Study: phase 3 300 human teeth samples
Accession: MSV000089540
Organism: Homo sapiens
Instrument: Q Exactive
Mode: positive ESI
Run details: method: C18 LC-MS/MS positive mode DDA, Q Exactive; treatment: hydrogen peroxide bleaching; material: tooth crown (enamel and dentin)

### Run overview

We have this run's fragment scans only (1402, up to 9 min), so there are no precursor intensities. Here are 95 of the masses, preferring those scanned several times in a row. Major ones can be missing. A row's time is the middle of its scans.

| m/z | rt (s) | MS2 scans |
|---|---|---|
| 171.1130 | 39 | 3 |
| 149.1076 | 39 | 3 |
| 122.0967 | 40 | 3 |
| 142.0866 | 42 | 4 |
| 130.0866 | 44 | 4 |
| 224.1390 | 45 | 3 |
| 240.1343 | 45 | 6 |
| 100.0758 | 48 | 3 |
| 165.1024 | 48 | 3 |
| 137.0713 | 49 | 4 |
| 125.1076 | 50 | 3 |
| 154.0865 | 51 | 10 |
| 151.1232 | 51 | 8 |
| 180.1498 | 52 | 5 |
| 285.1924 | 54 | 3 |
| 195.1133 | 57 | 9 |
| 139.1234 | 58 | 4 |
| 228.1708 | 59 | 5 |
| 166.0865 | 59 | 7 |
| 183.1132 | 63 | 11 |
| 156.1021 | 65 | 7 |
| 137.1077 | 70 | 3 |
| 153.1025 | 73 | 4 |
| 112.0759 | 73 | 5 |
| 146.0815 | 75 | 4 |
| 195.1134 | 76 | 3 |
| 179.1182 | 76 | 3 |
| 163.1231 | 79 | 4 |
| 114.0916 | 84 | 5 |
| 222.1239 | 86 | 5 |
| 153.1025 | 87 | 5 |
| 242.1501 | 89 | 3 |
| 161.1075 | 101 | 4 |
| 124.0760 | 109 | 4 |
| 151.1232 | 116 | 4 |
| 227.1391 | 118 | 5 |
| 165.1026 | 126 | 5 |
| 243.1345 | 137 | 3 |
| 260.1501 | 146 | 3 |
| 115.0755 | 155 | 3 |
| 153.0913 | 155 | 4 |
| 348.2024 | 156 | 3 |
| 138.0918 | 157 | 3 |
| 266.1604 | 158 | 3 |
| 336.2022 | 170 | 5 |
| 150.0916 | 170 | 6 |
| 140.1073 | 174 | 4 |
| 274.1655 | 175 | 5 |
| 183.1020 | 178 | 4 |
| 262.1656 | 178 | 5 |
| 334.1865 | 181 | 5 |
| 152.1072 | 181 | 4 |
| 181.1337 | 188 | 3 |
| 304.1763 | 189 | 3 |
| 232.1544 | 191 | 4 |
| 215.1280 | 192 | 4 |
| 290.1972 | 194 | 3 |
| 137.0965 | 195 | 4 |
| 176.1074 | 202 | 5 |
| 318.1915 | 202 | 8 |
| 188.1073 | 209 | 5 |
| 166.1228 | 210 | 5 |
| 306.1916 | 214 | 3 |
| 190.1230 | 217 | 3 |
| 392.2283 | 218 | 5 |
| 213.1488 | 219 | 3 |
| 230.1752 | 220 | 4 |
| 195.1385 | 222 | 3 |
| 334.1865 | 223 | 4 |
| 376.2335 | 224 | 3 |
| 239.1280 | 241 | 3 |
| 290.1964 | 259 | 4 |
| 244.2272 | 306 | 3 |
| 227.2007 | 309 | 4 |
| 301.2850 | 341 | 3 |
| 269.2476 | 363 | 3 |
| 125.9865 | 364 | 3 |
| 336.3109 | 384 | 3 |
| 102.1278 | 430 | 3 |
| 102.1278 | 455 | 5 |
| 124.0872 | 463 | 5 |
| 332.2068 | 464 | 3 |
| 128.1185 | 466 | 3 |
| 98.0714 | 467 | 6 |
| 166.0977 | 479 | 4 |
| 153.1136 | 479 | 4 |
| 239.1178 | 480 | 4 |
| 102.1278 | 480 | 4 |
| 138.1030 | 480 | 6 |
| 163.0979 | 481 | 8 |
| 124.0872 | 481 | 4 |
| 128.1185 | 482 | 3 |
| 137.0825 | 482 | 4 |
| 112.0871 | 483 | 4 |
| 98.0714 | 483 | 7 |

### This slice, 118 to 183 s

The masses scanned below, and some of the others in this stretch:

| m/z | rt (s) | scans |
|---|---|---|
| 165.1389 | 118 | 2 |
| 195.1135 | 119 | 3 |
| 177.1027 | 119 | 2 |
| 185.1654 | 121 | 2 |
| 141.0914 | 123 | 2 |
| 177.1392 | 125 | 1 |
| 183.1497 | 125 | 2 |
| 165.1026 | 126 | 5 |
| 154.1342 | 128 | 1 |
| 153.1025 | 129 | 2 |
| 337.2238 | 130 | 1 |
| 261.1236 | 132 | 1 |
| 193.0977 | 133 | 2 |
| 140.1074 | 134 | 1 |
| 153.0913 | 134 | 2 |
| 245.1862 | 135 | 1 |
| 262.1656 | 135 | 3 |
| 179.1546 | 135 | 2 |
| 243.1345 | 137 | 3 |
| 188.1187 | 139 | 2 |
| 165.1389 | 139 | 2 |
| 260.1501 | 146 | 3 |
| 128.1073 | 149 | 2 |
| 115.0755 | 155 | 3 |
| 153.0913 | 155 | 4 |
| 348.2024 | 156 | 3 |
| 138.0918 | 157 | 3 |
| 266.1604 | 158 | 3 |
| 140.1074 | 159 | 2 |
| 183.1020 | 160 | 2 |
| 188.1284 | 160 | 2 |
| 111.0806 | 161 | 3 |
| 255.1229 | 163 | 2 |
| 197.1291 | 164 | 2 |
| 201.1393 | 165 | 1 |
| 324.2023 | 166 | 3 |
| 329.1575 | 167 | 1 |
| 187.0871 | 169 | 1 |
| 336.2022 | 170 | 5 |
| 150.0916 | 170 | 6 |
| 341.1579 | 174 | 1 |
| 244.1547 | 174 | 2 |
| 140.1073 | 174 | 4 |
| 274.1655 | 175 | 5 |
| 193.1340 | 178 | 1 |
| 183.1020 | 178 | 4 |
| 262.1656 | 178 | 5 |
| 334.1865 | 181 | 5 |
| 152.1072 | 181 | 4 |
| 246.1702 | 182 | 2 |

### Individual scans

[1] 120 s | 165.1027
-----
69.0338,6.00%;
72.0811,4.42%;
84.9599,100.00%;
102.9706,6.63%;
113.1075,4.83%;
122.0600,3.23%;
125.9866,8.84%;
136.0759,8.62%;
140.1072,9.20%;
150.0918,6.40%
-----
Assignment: Best ion formula, uncertain: C9H13N2O+. A better scan would help confirm this. Some main peaks are unassigned, so the spectrum may be mixed.

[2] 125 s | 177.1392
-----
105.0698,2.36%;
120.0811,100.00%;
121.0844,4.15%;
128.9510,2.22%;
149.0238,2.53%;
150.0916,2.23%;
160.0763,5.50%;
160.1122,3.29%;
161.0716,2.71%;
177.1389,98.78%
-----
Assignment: C11H17N2+; most likely C11H16N2 as [M+H]+. No structure assigned.
Peak assignments:
177.1389: C11H17N2+ (precursor)
120.0811: C8H10N+ (C3H7N lost)

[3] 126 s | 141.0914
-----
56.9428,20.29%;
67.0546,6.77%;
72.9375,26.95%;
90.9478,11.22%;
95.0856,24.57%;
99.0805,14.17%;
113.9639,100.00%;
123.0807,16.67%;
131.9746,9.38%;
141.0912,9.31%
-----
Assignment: C8H13O2+; most likely C8H12O2 as [M+H]+. No structure assigned. Some main peaks are unassigned, so the spectrum may be mixed.

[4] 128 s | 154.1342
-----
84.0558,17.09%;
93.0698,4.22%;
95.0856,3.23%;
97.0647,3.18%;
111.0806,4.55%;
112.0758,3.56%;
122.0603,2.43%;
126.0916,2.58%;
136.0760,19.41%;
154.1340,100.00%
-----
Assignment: Best ion formula, uncertain: C8H16N3+.

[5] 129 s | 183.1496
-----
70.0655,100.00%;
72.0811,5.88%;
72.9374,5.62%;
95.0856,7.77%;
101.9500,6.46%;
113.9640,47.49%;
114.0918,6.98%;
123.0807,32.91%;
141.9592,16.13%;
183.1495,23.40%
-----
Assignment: Best ion formula, uncertain: C10H19N2O+.
Structure candidates for C10H18N2O [M+H]+, most likely first:
piperidin-1-yl(pyrrolidin-2-yl)methanone, O=C(C1CCCN1)N1CCCCC1: 0.06
N-cyclopentylpyrrolidine-2-carboxamide, O=C(NC1CCCC1)C1CCCN1: 0.05
other: 0.89
Peak assignments:
183.1495: C10H19N2O+ (precursor)
123.0807: C8H11O+ (C2H8N2 lost)
114.0918: C6H12NO+ (C4H7N lost)
95.0856: C7H11+ (C3H8N2O lost)
72.0811: C4H10N+
70.0655: C4H8N+

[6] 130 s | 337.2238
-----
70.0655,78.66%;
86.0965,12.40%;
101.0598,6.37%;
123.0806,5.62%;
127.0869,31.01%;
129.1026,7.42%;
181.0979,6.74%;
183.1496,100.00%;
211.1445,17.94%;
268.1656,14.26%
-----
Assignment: Tentative formulas, best first: C17H29N4O3+, score 0.62. If right, neutral C17H28N4O3, [M+H]+. Under C17H29N4O3+: fragments: 268.1656 C13H22N3O3+, 211.1445 C11H19N2O2+, 183.1496 C10H19N2O+, 181.0979 C9H13N2O2+, 129.1026 C6H13N2O+, 127.0869 C6H11N2O+, 123.0806 C8H11O+, 101.0598 C5H9O2+, 86.0965 C5H12N+, 70.0655 C4H8N+. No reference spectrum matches.

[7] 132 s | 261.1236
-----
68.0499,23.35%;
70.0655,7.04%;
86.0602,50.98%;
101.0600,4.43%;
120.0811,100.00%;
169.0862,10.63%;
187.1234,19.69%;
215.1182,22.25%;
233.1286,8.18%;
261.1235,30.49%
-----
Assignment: [M+H]+ of C14H16N2O3; probably cyclo(-L-Phe-D-6-Hyp), O=C1C(Cc2ccccc2)N=C(O)C2(O)CCCN12 or a near isomer. Class: Carboxylic acids and derivatives.
Structure candidates for C14H16N2O3 [M+H]+, most likely first:
cyclo(-L-Phe-D-6-Hyp), O=C1C(Cc2ccccc2)N=C(O)C2(O)CCCN12: 0.15
cyclo(Phe-4-Hyp), O=C1C(Cc2ccccc2)N=C(O)C2CC(O)CN12: 0.15
3S-hydroxylcyclo(S-Pro-S-Phe), O=C1NC(Cc2ccccc2)C(=O)N2C(O)CCC12: 0.08
other: 0.62
Peak assignments:
261.1235: C14H17N2O3+ (precursor)
233.1286: C13H17N2O2+ (CO lost)
215.1182: C13H15N2O+ (CH2O2 lost)
187.1234: C12H15N2+ (C2H2O3 lost)
169.0862: C9H13O3+ (C5H4N2 lost)
120.0811: C8H10N+
101.0600: C5H9O2+
86.0602: C4H8NO+
70.0655: C4H8N+
68.0499: C4H6N+

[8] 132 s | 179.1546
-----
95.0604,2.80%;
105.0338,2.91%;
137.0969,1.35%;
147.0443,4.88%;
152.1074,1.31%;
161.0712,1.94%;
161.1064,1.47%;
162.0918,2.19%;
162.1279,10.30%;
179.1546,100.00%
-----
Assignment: Best ion formula, uncertain: C11H19N2+.

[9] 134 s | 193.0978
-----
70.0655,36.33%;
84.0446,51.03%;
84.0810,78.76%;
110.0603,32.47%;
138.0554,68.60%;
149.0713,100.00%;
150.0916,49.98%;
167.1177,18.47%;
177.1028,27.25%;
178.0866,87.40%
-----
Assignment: Best ion formula, uncertain: C10H13N2O2+. This ion alone may not settle the call.
Peak assignments:
150.0916: C9H12NO+ (HNCO lost)
149.0713: C8H9N2O+ (C2H4O lost)
138.0554: C7H8NO2+ (C3H5N lost)
110.0603: C6H8NO+ (C4H5NO lost)
84.0810: C5H10N+
84.0446: C4H6NO+
70.0655: C4H8N+

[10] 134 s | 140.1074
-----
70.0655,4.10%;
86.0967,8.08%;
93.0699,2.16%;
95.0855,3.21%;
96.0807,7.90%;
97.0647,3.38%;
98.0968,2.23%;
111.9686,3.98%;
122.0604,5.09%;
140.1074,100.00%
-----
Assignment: Best ion formula, uncertain: C8H14NO+.
Peak assignments:
140.1074: C8H14NO+ (precursor)
98.0968: C6H12N+ (C2H2O lost)
97.0647: C6H9O+ (C2H5N lost)
96.0807: C6H10N+ (C2H4O lost)
95.0855: C7H11+ (CH3NO lost)
93.0699: C7H9+ (CH5NO lost)
86.0967: C5H12N+ (C3H2O lost)
70.0655: C4H8N+ (C4H6O lost)

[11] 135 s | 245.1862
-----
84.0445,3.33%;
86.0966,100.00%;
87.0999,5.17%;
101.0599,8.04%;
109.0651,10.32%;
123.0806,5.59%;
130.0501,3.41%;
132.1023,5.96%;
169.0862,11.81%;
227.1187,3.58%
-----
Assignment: Tentatively Leucylleucine, CC(C)CC(N)C(=O)NC(CC(C)C)C(=O)O or a related isomer (C12H24N2O3, [M+H]+). Class: Carboxylic acids and derivatives.
Peak assignments:
132.1023: C6H14NO2+
123.0806: C8H11O+
109.0651: C7H9O+
101.0599: C5H9O2+
86.0966: C5H12N+

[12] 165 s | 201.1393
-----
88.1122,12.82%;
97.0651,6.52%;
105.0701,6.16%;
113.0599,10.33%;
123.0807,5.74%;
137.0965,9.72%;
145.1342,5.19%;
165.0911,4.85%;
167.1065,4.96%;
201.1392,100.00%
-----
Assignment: Small ions: 105.0701 C8H9+. No formula scored well. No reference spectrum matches.

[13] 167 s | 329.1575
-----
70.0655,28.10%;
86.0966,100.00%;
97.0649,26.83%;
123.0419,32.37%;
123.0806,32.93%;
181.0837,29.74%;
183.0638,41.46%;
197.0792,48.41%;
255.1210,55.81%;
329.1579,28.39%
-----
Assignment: Small ions: 123.0806 C8H11O+, 97.0649 C6H9O+, 86.0966 C5H12N+, 70.0655 C4H8N+. No formula scored well. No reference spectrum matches.

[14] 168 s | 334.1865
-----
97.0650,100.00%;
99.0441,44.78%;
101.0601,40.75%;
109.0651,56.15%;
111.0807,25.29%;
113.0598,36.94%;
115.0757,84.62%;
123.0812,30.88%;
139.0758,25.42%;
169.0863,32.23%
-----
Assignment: C15H28NO7+; most likely C15H24O7 as [M+NH4]+. No structure assigned.
Peak assignments:
169.0863: C9H13O3+
139.0758: C8H11O2+
123.0812: C8H11O+
115.0757: C6H11O2+
113.0598: C6H9O2+
111.0807: C7H11O+
109.0651: C7H9O+
101.0601: C5H9O2+
99.0441: C5H7O2+
97.0650: C6H9O+

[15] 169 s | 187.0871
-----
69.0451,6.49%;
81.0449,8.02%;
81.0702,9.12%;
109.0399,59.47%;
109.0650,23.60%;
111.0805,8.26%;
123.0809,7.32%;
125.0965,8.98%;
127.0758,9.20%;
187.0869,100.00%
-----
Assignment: C11H11N2O+; most likely C11H10N2O as [M+H]+. No structure assigned.
Peak assignments:
187.0869: C11H11N2O+ (precursor)
109.0650: C7H9O+ (C4H2N2 lost)
109.0399: C5H5N2O+ (C6H6 lost)
81.0449: C4H5N2+
69.0451: C3H5N2+

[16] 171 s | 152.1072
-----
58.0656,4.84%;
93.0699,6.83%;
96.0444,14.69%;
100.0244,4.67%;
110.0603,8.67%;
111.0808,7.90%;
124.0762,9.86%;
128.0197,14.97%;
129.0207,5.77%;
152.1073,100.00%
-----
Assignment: Composition C9H14NO+; not identified further.
Peak assignments:
152.1073: C9H14NO+ (precursor)
124.0762: C7H10NO+ (C2H4 lost)
111.0808: C7H11O+ (C2H3N lost)
110.0603: C6H8NO+ (C3H6 lost)
96.0444: C5H6NO+ (C4H8 lost)
93.0699: C7H9+ (C2H5NO lost)
58.0656: C3H8N+ (C6H6O lost)

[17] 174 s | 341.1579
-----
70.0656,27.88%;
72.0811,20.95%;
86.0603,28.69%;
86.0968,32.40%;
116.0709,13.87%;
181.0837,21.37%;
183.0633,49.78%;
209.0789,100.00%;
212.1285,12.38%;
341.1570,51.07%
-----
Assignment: Small ions: 116.0709 C5H10NO2+, 86.0968 C5H12N+, 86.0603 C4H8NO+, 72.0811 C4H10N+, 70.0656 C4H8N+. No formula scored well. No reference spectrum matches.

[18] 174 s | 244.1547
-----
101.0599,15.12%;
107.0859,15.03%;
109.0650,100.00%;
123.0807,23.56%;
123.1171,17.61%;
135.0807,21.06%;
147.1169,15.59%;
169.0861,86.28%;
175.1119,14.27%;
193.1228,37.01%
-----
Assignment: C12H22NO4+; most likely C12H18O4 as [M+NH4]+. No structure assigned.
Peak assignments:
169.0861: C9H13O3+ (C3H9NO lost)
147.1169: C11H15+
135.0807: C9H11O+
123.1171: C9H15+
123.0807: C8H11O+
109.0650: C7H9O+
107.0859: C8H11+
101.0599: C5H9O2+

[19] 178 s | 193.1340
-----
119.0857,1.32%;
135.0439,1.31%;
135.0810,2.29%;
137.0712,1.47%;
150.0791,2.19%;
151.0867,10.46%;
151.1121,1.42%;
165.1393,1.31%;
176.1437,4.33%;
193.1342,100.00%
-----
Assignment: C11H17N2O+; most likely C11H16N2O as [M+H]+. No structure assigned.
Structure candidates for C11H16N2O [M+H]+, most likely first:
CNC(=O)Nc1ccc(C(C)C)cc1: 0.15
other: 0.85
Peak assignments:
193.1342: C11H17N2O+ (precursor)
165.1393: C10H17N2+ (CO lost)
151.1121: C10H15O+ (CH2N2 lost)
151.0867: C8H11N2O+ (C3H6 lost)
150.0791: C8H10N2O+•
137.0712: C7H9N2O+ (C4H8 lost)
135.0810: C9H11O+ (C2H6N2 lost)
119.0857: C9H11+ (C2H6N2O lost)

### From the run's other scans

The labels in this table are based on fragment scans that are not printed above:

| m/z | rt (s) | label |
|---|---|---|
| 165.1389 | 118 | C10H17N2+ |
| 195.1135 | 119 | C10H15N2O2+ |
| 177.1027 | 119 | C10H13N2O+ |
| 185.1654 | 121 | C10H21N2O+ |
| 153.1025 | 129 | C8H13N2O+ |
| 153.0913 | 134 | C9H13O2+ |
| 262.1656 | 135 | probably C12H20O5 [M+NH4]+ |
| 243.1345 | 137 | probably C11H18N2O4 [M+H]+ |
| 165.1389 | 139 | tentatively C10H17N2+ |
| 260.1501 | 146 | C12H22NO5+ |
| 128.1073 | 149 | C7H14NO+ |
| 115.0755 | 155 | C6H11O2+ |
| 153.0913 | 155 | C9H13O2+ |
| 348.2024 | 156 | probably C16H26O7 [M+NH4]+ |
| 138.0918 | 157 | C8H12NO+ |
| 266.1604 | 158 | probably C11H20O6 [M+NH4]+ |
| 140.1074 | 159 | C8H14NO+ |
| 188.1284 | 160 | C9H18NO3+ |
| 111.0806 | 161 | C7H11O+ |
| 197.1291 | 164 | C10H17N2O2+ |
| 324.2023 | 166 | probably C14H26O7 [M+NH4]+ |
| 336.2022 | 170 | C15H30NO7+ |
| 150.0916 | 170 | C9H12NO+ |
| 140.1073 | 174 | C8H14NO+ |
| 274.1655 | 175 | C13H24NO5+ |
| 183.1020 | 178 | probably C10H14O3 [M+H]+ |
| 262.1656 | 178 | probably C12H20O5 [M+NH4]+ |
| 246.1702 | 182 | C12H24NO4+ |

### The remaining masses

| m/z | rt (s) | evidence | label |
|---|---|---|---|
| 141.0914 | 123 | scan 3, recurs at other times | probably C8H12O2 [M+H]+ (the spectrum may be mixed) (perhaps background, or a peak's tail) |
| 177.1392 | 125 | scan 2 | probably C11H16N2 [M+H]+ |
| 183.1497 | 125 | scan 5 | tentatively C10H19N2O+ |
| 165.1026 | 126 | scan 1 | tentatively C9H13N2O+ (the spectrum may be mixed) |
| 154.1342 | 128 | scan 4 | tentatively C8H16N3+ |
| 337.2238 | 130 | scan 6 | unlabelled |
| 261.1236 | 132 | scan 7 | likely cyclo(-L-Phe-D-6-Hyp) or an isomer, C14H16N2O3 [M+H]+ |
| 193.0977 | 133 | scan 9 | tentatively C10H13N2O2+ |
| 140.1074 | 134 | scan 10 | tentatively C8H14NO+ |
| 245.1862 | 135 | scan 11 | tentatively Leucylleucine or an isomer, C12H24N2O3 [M+H]+ |
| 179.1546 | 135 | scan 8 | tentatively C11H19N2+ |
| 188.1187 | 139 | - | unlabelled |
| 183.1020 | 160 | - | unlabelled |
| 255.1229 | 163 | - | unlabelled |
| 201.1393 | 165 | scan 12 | unlabelled |
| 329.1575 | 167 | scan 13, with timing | probably [M+Na]+ of the molecule that gives 324.2023 (C14H26O7) |
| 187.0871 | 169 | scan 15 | probably C11H10N2O [M+H]+ |
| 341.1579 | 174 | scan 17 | unlabelled |
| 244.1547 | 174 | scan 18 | probably C12H18O4 [M+NH4]+ |
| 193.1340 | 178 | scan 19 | probably C11H16N2O [M+H]+ |
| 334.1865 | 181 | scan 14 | probably C15H24O7 [M+NH4]+ |
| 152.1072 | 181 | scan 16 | C9H14NO+ |

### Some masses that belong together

- At 166 s, 2 masses probably come from one molecule, C14H26O7: 324.2023 [M+NH4]+ and 329.1575 [M+Na]+.